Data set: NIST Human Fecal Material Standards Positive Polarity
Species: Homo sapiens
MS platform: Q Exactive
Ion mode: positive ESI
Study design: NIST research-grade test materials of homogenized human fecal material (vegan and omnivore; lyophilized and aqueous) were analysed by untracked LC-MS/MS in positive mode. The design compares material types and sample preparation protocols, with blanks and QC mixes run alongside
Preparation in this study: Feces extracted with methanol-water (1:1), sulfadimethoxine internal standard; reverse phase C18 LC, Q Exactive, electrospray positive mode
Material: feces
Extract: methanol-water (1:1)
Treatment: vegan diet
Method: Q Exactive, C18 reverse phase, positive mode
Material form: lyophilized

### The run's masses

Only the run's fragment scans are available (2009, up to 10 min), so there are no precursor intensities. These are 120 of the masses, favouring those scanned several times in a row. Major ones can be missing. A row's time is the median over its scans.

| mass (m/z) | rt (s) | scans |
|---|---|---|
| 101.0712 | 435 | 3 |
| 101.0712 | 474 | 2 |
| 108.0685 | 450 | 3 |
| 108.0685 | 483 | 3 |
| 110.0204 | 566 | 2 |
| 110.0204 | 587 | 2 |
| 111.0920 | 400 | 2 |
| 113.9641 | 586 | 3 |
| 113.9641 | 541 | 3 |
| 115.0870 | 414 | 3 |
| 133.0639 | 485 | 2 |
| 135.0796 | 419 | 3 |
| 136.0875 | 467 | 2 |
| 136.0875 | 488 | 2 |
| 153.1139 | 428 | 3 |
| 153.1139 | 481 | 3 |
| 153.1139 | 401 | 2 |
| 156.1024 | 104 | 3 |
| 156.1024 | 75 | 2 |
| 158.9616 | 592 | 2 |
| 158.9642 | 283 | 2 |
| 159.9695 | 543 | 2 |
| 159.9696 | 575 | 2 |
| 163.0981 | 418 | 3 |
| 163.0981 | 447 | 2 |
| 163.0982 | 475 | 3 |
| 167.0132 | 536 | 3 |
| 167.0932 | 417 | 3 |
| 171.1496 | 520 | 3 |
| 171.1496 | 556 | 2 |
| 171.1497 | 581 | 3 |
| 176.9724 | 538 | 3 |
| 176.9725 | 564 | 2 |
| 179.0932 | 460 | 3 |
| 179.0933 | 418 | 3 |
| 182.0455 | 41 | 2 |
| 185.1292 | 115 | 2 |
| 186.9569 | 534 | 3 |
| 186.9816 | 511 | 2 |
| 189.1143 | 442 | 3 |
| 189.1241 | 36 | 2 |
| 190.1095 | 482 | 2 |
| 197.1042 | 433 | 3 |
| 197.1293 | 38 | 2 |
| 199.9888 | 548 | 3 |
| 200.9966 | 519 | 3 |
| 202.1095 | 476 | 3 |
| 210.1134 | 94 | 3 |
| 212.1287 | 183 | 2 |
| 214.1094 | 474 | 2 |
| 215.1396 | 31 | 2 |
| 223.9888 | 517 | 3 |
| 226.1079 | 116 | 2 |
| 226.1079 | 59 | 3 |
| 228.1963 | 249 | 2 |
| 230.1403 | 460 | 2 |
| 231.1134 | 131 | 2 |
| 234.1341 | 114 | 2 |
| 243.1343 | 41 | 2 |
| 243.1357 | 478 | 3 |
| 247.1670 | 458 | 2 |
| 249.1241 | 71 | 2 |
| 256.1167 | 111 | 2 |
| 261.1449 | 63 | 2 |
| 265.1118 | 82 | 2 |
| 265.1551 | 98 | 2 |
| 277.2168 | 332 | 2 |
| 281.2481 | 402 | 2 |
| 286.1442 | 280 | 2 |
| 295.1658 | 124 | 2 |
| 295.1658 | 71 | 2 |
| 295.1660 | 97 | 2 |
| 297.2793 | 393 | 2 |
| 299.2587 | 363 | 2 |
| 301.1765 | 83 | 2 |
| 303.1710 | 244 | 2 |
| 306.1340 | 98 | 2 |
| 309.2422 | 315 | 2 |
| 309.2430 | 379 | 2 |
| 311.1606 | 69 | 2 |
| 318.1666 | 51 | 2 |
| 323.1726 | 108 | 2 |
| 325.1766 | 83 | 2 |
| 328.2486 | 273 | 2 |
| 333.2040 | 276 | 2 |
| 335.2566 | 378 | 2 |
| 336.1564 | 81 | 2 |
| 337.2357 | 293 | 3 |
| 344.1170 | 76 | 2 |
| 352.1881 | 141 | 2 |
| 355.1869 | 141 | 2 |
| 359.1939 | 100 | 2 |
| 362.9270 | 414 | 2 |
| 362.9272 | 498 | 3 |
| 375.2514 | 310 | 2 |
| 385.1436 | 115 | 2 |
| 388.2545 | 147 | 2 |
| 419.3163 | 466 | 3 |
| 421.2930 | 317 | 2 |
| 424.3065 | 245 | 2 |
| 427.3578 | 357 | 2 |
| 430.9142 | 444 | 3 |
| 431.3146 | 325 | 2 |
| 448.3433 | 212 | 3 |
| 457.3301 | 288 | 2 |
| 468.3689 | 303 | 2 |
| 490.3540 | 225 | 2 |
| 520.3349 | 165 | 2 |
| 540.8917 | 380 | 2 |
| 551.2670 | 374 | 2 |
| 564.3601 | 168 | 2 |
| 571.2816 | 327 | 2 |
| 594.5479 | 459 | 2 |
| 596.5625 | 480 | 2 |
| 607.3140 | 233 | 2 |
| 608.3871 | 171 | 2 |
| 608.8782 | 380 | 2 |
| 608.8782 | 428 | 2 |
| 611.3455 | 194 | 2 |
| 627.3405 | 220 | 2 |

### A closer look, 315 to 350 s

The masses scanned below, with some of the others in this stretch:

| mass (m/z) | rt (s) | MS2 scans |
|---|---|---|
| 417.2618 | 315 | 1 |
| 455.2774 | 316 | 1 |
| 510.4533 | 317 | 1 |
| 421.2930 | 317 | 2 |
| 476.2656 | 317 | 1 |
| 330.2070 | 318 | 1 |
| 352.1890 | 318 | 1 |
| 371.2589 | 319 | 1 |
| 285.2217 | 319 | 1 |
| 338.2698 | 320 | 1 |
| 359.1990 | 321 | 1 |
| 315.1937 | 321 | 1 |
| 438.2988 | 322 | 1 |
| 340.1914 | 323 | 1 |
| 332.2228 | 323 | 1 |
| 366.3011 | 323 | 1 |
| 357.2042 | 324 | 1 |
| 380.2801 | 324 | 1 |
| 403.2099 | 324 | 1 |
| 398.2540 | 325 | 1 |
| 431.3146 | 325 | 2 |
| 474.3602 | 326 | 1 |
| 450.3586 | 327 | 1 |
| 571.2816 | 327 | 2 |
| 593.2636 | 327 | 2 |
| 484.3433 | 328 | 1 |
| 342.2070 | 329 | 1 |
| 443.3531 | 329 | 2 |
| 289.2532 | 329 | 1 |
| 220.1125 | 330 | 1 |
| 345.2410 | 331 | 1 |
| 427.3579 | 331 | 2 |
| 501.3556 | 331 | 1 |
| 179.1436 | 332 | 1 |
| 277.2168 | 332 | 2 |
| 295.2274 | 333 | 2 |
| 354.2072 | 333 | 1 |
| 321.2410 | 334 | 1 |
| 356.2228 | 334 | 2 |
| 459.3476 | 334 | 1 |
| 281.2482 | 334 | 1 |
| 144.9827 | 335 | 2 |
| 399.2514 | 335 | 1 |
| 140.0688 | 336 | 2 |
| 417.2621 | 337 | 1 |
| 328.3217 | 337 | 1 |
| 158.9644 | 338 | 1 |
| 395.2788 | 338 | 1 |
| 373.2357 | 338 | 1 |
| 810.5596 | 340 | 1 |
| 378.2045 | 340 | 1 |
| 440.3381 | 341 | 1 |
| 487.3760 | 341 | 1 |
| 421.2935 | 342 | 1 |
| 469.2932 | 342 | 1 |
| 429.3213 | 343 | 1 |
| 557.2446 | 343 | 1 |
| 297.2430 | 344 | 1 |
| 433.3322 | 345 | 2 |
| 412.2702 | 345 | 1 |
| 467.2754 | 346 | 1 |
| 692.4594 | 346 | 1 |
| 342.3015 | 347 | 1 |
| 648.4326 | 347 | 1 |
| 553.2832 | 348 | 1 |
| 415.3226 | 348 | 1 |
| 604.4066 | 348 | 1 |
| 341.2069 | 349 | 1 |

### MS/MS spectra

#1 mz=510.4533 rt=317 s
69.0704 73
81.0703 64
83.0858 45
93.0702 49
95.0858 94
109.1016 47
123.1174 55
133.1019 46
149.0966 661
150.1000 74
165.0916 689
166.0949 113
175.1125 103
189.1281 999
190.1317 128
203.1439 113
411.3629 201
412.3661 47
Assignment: Tentative formulas, best first: C31H60NO4+ 0.84. Under C31H60NO4+: fragment formulas: 411.3629 C29H47O+, 203.1439 C14H19O+, 189.1281 C13H17O+, 175.1125 C12H15O+, 165.0916 C10H13O2+, 149.0966 C10H13O+, 133.1019 C10H13+, 123.1174 C9H15+, 109.1016 C8H13+, 95.0858 C7H11+, 93.0702 C7H9+, 83.0858 C6H11+, 81.0703 C6H9+, 69.0704 C5H9+. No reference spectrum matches.

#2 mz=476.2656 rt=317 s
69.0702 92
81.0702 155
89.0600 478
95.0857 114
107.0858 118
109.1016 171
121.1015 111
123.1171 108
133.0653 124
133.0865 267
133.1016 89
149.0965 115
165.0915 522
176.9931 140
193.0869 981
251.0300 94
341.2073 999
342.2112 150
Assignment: Likely formula C26H34O7 ([M+NH4]+, ion C26H38NO7+).
Annotated peaks: 193.0869: C11H13O3+; 165.0915: C10H13O2+; 149.0965: C10H13O+; 133.1016: C10H13+; 133.0653: C9H9O+; 123.1171: C9H15+; 121.1015: C9H13+; 109.1016: C8H13+; 107.0858: C8H11+; 95.0857: C7H11+; 81.0702: C6H9+; 69.0702: C5H9+

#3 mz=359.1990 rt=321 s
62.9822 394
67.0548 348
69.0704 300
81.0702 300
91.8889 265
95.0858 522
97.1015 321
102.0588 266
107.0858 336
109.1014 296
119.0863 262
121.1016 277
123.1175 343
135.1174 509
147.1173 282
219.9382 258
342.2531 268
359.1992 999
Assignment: Ion formula probably C20H32KO3+. This ion alone may not settle the call.
Annotated peaks: 359.1992: precursor; 147.1173: C11H15+; 135.1174: C10H15+; 123.1175: C9H15+; 121.1016: C9H13+; 119.0863: C9H11+; 109.1014: C8H13+; 107.0858: C8H11+; 97.1015: C7H13+; 95.0858: C7H11+; 81.0702: C6H9+; 69.0704: C5H9+; 67.0548: C5H7+

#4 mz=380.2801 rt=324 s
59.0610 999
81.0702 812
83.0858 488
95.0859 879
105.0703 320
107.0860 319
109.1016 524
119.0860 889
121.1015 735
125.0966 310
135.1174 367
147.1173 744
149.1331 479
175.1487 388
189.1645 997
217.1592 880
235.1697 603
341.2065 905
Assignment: Likely formula C22H34O4 ([M+NH4]+, ion C22H38NO4+).
Annotated peaks: 235.1697: C15H23O2+ (C7H15NO2 lost); 217.1592: C15H21O+ (C7H17NO3 lost); 189.1645: C14H21+ (C8H17NO4 lost); 175.1487: C13H19+; 149.1331: C11H17+; 147.1173: C11H15+; 135.1174: C10H15+; 125.0966: C8H13O+; 121.1015: C9H13+; 119.0860: C9H11+; 109.1016: C8H13+; 107.0860: C8H11+; 105.0703: C8H9+; 95.0859: C7H11+; 83.0858: C6H11+; 81.0702: C6H9+

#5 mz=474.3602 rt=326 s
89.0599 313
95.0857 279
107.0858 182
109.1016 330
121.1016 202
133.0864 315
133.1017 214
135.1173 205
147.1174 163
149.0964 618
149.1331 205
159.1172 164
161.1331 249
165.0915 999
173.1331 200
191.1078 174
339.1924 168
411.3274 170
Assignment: Likely formula C29H44O4 ([M+NH4]+, ion C29H48NO4+).
Annotated peaks: 411.3274: C28H43O2+ (CH5NO2 lost); 191.1078: C12H15O2+; 173.1331: C13H17+; 165.0915: C10H13O2+; 161.1331: C12H17+; 159.1172: C12H15+; 149.1331: C11H17+; 149.0964: C10H13O+; 147.1174: C11H15+; 135.1173: C10H15+; 133.1017: C10H13+; 121.1016: C9H13+; 109.1016: C8H13+; 107.0858: C8H11+; 95.0857: C7H11+
Chance of each structure for C29H44O4 [M+NH4]+: 0.10 CC1C(O)CCC2(C)C1CCC1(C)C2C(=O)C=C2C3CC(C)(C(=O)O)CCC3(C)CCC21C; 0.90 none of these

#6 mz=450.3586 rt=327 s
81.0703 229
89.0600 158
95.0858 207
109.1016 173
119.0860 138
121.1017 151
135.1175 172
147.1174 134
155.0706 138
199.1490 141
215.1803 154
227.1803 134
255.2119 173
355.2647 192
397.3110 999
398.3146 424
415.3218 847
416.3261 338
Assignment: Likely formula C27H44O4 ([M+NH4]+, ion C27H48NO4+). Likely class: Steroids and steroid derivatives.
Annotated peaks: 415.3218: C27H43O3+ (H2O + NH3 lost); 397.3110: C27H41O2+ (2 H2O + NH3 lost); 355.2647: C24H35O2+; 227.1803: C17H23+; 215.1803: C16H23+; 199.1490: C15H19+; 155.0706: C8H11O3+; 147.1174: C11H15+; 135.1175: C10H15+; 121.1017: C9H13+; 119.0860: C9H11+; 109.1016: C8H13+; 95.0858: C7H11+; 81.0703: C6H9+
Chance of each structure for C27H44O4 [M+NH4]+: 0.17 3beta,7alpha-Dihydroxy-5-cholestenoate, CC(CCCC(C)C1CCC2C3C(O)C=C4CC(O)CCC4(C)C3CCC12C)C(=O)O; 0.03 CC(CCCC(C)C1CCC2C3=CCC4CC(O)CCC4(C)C3CC(O)C21C)C(=O)O (in silico); 0.80 none of these

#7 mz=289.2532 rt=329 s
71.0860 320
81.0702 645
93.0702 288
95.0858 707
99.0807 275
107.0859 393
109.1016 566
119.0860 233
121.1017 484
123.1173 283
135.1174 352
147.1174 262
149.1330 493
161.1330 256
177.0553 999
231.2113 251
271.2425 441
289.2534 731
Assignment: The ion is C20H33O+.
Annotated peaks: 289.2534: precursor; 271.2425: C20H31+ (H2O lost); 231.2113: C17H27+ (C3H6O lost); 161.1330: C12H17+ (C8H16O lost); 149.1330: C11H17+ (C9H16O lost); 147.1174: C11H15+ (C9H18O lost); 135.1174: C10H15+ (C10H18O lost); 123.1173: C9H15+ (C11H18O lost); 121.1017: C9H13+ (C11H20O lost); 119.0860: C9H11+ (C11H22O lost); 109.1016: C8H13+ (C12H20O lost); 107.0859: C8H11+ (C12H22O lost); 99.0807: C6H11O+ (C14H22 lost); 95.0858: C7H11+ (C13H22O lost); 93.0702: C7H9+ (C13H24O lost); 81.0702: C6H9+; 71.0860: C5H11+

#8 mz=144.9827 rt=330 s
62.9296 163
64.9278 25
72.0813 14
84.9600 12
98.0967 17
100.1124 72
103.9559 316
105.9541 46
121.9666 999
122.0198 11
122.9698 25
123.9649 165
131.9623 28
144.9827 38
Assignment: Reads as inorganic or metal-containing ion.

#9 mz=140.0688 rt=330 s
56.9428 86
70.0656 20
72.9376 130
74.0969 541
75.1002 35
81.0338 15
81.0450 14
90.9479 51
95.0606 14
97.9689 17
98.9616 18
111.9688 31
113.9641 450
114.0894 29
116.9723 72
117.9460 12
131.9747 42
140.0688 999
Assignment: Reads as inorganic or metal-containing ion. This scan alone may not settle the call.

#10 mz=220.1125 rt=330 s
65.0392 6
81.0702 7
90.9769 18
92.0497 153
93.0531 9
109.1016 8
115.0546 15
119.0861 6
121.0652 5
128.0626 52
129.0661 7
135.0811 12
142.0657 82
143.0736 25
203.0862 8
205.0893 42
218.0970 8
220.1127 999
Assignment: Tentatively N-Phenyl-1-naphthylamine, c1ccc(Nc2cccc3ccccc23)cc1 (C16H13N, [M+H]+). Likely class: Naphthalenes.
Annotated peaks: 220.1127: precursor; 205.0893: C15H11N+•; 203.0862: C16H11+ (NH3 lost); 143.0736: C10H9N+•; 142.0657: C10H8N+ (C6H6 lost); 128.0626: C10H8+•; 115.0546: C9H7+ (C7H7N lost); 92.0497: C6H6N+ (C10H8 lost); 81.0702: C6H9+ (C10H5N lost); 65.0392: C5H5+ (C11H9N lost)
Chance of each structure for C16H13N [M+H]+: 0.53 N-Phenyl-1-naphthylamine, c1ccc(Nc2cccc3ccccc23)cc1; 0.22 N-phenyl-3H-naphthalen-2-imine, C1=c2ccccc2=CC(=Nc2ccccc2)C1; 0.25 none of these

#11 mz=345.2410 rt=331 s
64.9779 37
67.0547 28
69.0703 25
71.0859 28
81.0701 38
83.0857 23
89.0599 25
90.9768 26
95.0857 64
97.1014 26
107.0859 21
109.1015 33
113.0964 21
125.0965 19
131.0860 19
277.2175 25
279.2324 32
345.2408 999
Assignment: Ion formula probably C20H34NaO3+.
Annotated peaks: 345.2408: precursor; 279.2324: C18H31O2+ (C2H3NaO lost); 277.2175: C18H29O2+ (C2H5NaO lost); 131.0860: C10H11+; 125.0965: C8H13O+; 113.0964: C7H13O+; 109.1015: C8H13+; 107.0859: C8H11+; 97.1014: C7H13+; 95.0857: C7H11+; 83.0857: C6H11+; 81.0701: C6H9+; 71.0859: C5H11+; 69.0703: C5H9+; 67.0547: C5H7+

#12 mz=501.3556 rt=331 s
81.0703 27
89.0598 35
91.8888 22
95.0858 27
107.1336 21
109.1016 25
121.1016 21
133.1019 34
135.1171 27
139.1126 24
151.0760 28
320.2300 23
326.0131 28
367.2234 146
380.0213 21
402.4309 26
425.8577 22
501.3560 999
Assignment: The ion is C29H50NaO5+. This ion alone may not settle the call.

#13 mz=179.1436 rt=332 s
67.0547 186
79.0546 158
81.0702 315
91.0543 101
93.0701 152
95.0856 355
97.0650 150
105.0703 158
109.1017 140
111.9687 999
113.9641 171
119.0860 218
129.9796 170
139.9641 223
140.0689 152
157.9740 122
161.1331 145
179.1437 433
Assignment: The ion is C12H19O+.
Annotated peaks: 179.1437: precursor; 161.1331: C12H17+ (H2O lost); 119.0860: C9H11+ (C3H8O lost); 109.1017: C8H13+ (C4H6O lost); 105.0703: C8H9+ (C4H10O lost); 97.0650: C6H9O+ (C6H10 lost); 95.0856: C7H11+ (C5H8O lost); 93.0701: C7H9+ (C5H10O lost); 91.0543: C7H7+ (C5H12O lost); 81.0702: C6H9+ (C6H10O lost); 79.0546: C6H7+ (C6H12O lost); 67.0547: C5H7+ (C7H12O lost)

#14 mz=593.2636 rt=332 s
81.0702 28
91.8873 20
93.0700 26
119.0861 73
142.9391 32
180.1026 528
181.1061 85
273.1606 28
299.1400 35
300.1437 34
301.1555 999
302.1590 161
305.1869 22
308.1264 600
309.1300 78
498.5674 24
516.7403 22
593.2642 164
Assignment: Ion formula probably C34H38N2NaO6+.
Annotated peaks: 593.2642: precursor; 308.1264: C17H19NNaO3+; 301.1555: C17H21N2O3+; 180.1026: C10H14NO2+; 119.0861: C9H11+

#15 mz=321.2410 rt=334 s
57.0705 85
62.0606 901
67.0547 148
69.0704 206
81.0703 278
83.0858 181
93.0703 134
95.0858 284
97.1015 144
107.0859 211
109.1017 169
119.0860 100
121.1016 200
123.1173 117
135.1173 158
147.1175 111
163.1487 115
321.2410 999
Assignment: The ion is C18H34NaO3+.
Annotated peaks: 321.2410: precursor; 163.1487: C12H19+; 147.1175: C11H15+; 135.1173: C10H15+; 123.1173: C9H15+ (C9H19NaO3 lost); 121.1016: C9H13+; 119.0860: C9H11+; 109.1017: C8H13+; 107.0859: C8H11+; 97.1015: C7H13+; 95.0858: C7H11+; 93.0703: C7H9+; 83.0858: C6H11+; 81.0703: C6H9+; 69.0704: C5H9+; 67.0547: C5H7+; 57.0705: C4H9+
Chance of each structure for C18H34O3 [M+Na]+: 0.28 FA 18:1+1O, CCCCCCCCC1OC1CCCCCCCC(=O)O; 0.72 none of these

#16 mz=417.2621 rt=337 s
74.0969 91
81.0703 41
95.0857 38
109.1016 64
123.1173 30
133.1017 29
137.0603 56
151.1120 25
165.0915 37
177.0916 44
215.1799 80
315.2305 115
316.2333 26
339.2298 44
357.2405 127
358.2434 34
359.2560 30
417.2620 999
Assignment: Ion formula probably C23H38NaO5+.
Annotated peaks: 417.2620: precursor; 359.2560: C21H36NaO3+ (C2H2O2 lost); 357.2405: C21H34NaO3+ (C2H4O2 lost); 339.2298: C21H32NaO2+ (C2H6O3 lost); 315.2305: C19H32NaO2+ (C4H6O3 lost); 215.1799: C16H23+; 177.0916: C11H13O2+; 165.0915: C10H13O2+; 151.1120: C10H15O+; 137.0603: C8H9O2+; 133.1017: C10H13+; 123.1173: C9H15+; 109.1016: C8H13+; 95.0857: C7H11+; 81.0703: C6H9+

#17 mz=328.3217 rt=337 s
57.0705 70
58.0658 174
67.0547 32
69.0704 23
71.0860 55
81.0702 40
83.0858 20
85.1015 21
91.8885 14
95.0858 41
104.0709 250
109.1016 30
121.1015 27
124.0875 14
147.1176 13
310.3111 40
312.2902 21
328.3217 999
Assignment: [M+H]+ of C20H41NO2; probably carboxymethyl-hexadecyl-dimethylazanium, CCCCCCCCCCCCCCCC[N+](C)(C)CC(=O)[O-] or a near isomer. Likely class: Carboxylic acids and derivatives.
Annotated peaks: 328.3217: precursor; 312.2902: C19H38NO2+ (CH4 lost); 310.3111: C20H40NO+ (H2O lost); 147.1176: C11H15+; 121.1015: C9H13+; 109.1016: C8H13+; 104.0709: C4H10NO2+; 95.0858: C7H11+; 85.1015: C6H13+; 83.0858: C6H11+; 81.0702: C6H9+; 71.0860: C5H11+; 69.0704: C5H9+; 67.0547: C5H7+; 58.0658: C3H8N+; 57.0705: C4H9+

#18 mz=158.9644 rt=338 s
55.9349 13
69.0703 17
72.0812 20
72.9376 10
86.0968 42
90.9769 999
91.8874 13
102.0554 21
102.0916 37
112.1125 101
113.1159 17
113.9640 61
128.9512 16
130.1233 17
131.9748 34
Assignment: Reads as salt cluster ion. This scan alone may not settle the call.

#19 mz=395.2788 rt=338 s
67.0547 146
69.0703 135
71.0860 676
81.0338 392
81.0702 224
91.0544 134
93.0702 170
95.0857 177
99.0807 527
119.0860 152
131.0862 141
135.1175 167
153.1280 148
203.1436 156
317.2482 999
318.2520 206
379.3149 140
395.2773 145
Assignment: Ion formula probably C23H39O5+. This ion alone may not settle the call.
Annotated peaks: 395.2773: precursor; 317.2482: C21H33O2+ (C2H6O3 lost); 203.1436: C14H19O+ (C9H20O4 lost); 153.1280: C10H17O+; 135.1175: C10H15+; 131.0862: C10H11+; 119.0860: C9H11+; 99.0807: C6H11O+; 95.0857: C7H11+; 93.0702: C7H9+; 91.0544: C7H7+; 81.0702: C6H9+; 81.0338: C5H5O+; 71.0860: C5H11+; 69.0703: C5H9+; 67.0547: C5H7+

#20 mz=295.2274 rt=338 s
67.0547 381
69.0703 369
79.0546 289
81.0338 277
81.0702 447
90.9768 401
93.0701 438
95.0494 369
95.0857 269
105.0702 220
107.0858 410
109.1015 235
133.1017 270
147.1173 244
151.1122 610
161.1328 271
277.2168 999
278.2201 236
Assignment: Likely formula C18H30O3 ([M+H]+, ion C18H31O3+). Likely class: Fatty Acyls.
Annotated peaks: 277.2168: C18H29O2+ (H2O lost); 161.1328: C12H17+ (C6H14O3 lost); 151.1122: C10H15O+ (C8H16O2 lost); 147.1173: C11H15+ (C7H16O3 lost); 133.1017: C10H13+ (C8H18O3 lost); 109.1015: C8H13+ (C10H18O3 lost); 107.0858: C8H11+ (C10H20O3 lost); 105.0702: C8H9+ (C10H22O3 lost); 95.0857: C7H11+; 95.0494: C6H7O+; 93.0701: C7H9+; 81.0702: C6H9+; 81.0338: C5H5O+; 79.0546: C6H7+; 69.0703: C5H9+; 67.0547: C5H7+

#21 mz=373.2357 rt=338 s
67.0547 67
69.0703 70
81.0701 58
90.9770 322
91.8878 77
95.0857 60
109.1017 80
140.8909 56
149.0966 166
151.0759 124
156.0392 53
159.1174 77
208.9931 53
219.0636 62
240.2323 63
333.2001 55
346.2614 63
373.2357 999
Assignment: The ion is C21H34NaO4+. This ion alone may not settle the call.

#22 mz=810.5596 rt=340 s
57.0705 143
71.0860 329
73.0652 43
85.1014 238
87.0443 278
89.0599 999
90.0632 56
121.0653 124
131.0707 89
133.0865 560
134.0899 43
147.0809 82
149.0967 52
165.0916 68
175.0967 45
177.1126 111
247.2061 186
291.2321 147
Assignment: Tentatively CCCCCCCCCc1ccc(OCCOCCOCCOCCOCCOCCOCCOCCOCCOCCOCCOCCOCCO)cc1 or a related isomer (C41H76O14, [M+NH4]+).
Annotated peaks: 291.2321: C19H31O2+; 247.2061: C17H27O+; 177.1126: C8H17O4+; 175.0967: C8H15O4+; 165.0916: C10H13O2+; 149.0967: C10H13O+; 147.0809: C10H11O+; 133.0865: C6H13O3+; 131.0707: C6H11O3+; 121.0653: C8H9O+; 89.0599: C4H9O2+; 87.0443: C4H7O2+; 85.1014: C6H13+; 73.0652: C4H9O+; 71.0860: C5H11+; 57.0705: C4H9+
Chance of each structure for C41H76O14 [M+NH4]+: 0.23 CCCCCCCCCc1ccc(OCCOCCOCCOCCOCCOCCOCCOCCOCCOCCOCCOCCOCCO)cc1; 0.05 CCCCCCC(C)(C)c1ccc(OCCOCCOCCOCCOCCOCCOCCOCCOCCOCCOCCOCCOCCO)cc1; 0.05 CCC(C)CCC(CC)c1ccc(OCCOCCOCCOCCOCCOCCOCCOCCOCCOCCOCCOCCOCCO)cc1; 0.03 CCCCCC(C)(CC)c1ccc(OCCOCCOCCOCCOCCOCCOCCOCCOCCOCCOCCOCCOCCO)cc1; 0.64 none of these

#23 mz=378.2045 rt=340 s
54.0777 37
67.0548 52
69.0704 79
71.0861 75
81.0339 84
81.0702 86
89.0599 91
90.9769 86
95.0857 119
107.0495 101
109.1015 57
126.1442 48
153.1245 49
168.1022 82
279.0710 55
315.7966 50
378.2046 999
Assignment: Tentatively CC(C)CNC(=O)C=CC=CC=CCCCCc1ccc2c(c1)OCO2 or a related isomer (C22H29NO3, [M+Na]+). This ion alone may not settle the call.
Annotated peaks: 378.2046: precursor; 168.1022: C9H14NO2+; 153.1245: C8H18NaO+; 109.1015: C8H13+; 107.0495: C7H7O+; 95.0857: C7H11+; 81.0702: C6H9+; 81.0339: C5H5O+; 71.0861: C5H11+; 69.0704: C5H9+; 67.0548: C5H7+

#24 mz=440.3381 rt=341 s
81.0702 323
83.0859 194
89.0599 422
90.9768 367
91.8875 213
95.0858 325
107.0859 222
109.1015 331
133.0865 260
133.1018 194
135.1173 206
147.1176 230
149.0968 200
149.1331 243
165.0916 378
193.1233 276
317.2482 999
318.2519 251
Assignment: Ion formula probably C25H46NO5+. The call may need more than this one scan.
Annotated peaks: 193.1233: C12H17O2+; 165.0916: C10H13O2+; 149.1331: C11H17+; 149.0968: C10H13O+; 147.1176: C11H15+; 135.1173: C10H15+; 133.1018: C10H13+; 109.1015: C8H13+; 107.0859: C8H11+; 95.0858: C7H11+; 83.0859: C6H11+; 81.0702: C6H9+

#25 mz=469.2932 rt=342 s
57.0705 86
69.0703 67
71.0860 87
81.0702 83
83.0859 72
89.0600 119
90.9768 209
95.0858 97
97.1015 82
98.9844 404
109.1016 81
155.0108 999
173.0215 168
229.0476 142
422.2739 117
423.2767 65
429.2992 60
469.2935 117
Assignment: Likely the lipid LPG O-16:1 (C22H45O8P, [M+H]+).
Annotated peaks: 469.2935: precursor; 229.0476: C6H14O7P+; 173.0215: C3H10O6P+; 155.0108: C3H8O5P+; 109.1016: C8H13+; 98.9844: H4O4P+; 97.1015: C7H13+; 95.0858: C7H11+; 89.0600: C4H9O2+; 83.0859: C6H11+; 81.0702: C6H9+; 71.0860: C5H11+; 69.0703: C5H9+; 57.0705: C4H9+

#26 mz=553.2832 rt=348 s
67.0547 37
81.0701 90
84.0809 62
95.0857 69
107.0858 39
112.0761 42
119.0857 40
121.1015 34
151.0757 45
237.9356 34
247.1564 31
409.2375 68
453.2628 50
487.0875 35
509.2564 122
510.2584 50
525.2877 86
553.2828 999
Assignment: Mass differences fit CO to 525.2877. Small ions: 121.1015 C9H13+, 119.0857 C9H11+, 112.0761 C6H10NO+, 107.0858 C8H11+, 95.0857 C7H11+, 84.0809 C5H10N+, 81.0701 C6H9+, 67.0547 C5H7+. Formula: undetermined. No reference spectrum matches.

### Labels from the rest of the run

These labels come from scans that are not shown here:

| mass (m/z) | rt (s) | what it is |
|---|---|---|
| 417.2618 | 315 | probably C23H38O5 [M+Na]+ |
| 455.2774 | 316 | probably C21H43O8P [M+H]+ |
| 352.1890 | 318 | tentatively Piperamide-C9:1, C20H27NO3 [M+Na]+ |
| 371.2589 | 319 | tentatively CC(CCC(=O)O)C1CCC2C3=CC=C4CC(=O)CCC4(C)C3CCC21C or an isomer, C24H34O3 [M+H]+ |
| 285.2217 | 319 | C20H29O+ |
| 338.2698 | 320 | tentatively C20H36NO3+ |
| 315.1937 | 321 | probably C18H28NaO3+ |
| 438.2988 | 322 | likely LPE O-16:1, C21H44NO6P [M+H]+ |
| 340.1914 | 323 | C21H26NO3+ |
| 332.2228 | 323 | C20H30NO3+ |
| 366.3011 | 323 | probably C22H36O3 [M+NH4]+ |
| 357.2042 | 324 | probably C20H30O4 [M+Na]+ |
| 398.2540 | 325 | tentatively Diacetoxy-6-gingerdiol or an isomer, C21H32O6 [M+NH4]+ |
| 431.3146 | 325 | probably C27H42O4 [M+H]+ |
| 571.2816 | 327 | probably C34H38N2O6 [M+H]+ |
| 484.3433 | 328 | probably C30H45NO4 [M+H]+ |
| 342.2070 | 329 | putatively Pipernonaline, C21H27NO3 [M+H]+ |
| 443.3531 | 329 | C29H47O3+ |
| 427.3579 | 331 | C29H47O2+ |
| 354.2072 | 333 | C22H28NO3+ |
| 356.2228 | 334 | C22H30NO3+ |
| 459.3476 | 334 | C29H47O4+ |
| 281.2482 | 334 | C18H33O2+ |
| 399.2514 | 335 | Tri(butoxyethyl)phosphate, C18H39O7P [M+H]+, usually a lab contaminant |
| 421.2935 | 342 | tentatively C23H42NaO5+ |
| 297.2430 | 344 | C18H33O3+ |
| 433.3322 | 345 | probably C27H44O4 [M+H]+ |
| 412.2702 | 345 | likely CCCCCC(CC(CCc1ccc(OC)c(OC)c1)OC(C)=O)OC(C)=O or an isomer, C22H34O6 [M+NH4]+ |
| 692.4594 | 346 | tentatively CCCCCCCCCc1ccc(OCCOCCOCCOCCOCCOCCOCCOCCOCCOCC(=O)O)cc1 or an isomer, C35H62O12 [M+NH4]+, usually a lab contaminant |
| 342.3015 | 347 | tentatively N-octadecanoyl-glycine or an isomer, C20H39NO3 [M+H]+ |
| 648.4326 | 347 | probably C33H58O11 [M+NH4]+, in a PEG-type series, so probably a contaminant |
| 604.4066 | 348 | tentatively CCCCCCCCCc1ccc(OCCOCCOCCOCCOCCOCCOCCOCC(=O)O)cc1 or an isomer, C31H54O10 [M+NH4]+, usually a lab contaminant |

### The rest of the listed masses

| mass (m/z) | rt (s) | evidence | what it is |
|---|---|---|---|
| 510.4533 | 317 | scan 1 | unknown |
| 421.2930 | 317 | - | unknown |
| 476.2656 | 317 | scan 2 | probably C26H34O7 [M+NH4]+ |
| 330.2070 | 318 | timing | probably [M+H]+ of the molecule that gives 352.1890 (tentatively Piperamide-C9:1) |
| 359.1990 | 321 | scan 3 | tentatively C20H32KO3+ |
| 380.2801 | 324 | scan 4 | probably C22H34O4 [M+NH4]+ |
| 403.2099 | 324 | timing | probably [M+Na]+ of the molecule that gives 398.2540 (tentatively Diacetoxy-6-gingerdiol or an isomer) |
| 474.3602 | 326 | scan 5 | probably C29H44O4 [M+NH4]+ |
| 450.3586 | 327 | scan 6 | probably C27H44O4 [M+NH4]+ |
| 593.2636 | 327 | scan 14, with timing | probably [M+Na]+ of the molecule that gives 571.2816 (C34H38N2O6) |
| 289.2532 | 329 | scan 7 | C20H33O+ |
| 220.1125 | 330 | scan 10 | tentatively N-Phenyl-1-naphthylamine, C16H13N [M+H]+, usually a lab contaminant |
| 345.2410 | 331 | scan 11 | tentatively C20H34NaO3+ |
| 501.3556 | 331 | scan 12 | probably C29H50NaO5+ |
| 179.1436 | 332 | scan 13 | C12H19O+ |
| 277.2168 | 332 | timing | probably [M+H-H2O]+ of the molecule that gives 295.2274 (C18H30O3) |
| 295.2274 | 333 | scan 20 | probably C18H30O3 [M+H]+ |
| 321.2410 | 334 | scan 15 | C18H34NaO3+ |
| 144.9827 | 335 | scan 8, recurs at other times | probably an inorganic or metal-containing ion (perhaps background, or a peak's tail) |
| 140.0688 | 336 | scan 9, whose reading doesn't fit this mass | unknown |
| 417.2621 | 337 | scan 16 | tentatively C23H38NaO5+ |
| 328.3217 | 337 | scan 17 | likely carboxymethyl-hexadecyl-dimethylazanium or an isomer, C20H41NO2 [M+H]+, usually a lab contaminant |
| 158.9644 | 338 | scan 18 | probably a salt cluster ion |
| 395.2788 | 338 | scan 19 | tentatively C23H39O5+ |
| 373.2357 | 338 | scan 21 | probably C21H34NaO4+ |
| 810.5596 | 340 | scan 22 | tentatively CCCCCCCCCc1ccc(OCCOCCOCCOCCOCCOCCOCCOCCOCCOCCOCCOCCOCCO)cc1 or an isomer, C41H76O14 [M+NH4]+, usually a lab contaminant |
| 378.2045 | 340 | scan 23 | tentatively CC(C)CNC(=O)C=CC=CC=CCCCCc1ccc2c(c1)OCO2 or an isomer, C22H29NO3 [M+Na]+ |
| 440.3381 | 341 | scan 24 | tentatively C25H46NO5+ |
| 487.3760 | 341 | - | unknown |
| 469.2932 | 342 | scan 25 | likely LPG O-16:1, C22H45O8P [M+H]+ |
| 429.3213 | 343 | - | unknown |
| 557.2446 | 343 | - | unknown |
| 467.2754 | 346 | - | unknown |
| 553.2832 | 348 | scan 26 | unknown |
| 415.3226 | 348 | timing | probably [M+H-H2O]+ of the molecule that gives 433.3322 (C27H44O4) |
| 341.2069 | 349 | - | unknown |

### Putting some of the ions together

- At 318 s, 2 masses probably come from one molecule, tentatively Piperamide-C9:1 (C20H27NO3): 352.1890 [M+Na]+ and 330.2070 [M+H]+.
- At 325 s, 2 masses probably come from one molecule, tentatively Diacetoxy-6-gingerdiol or an isomer (C21H32O6): 398.2540 [M+NH4]+ and 403.2099 [M+Na]+.
- At 327 s, 2 masses probably come from one molecule, C34H38N2O6: 571.2816 [M+H]+ and 593.2636 [M+Na]+.
- At 333 s, 2 masses probably come from one molecule, C18H30O3: 295.2274 [M+H]+ and 277.2168 [M+H-H2O]+.
- At 345 s, 2 masses probably come from one molecule, C27H44O4: 433.3322 [M+H]+ and 415.3226 [M+H-H2O]+.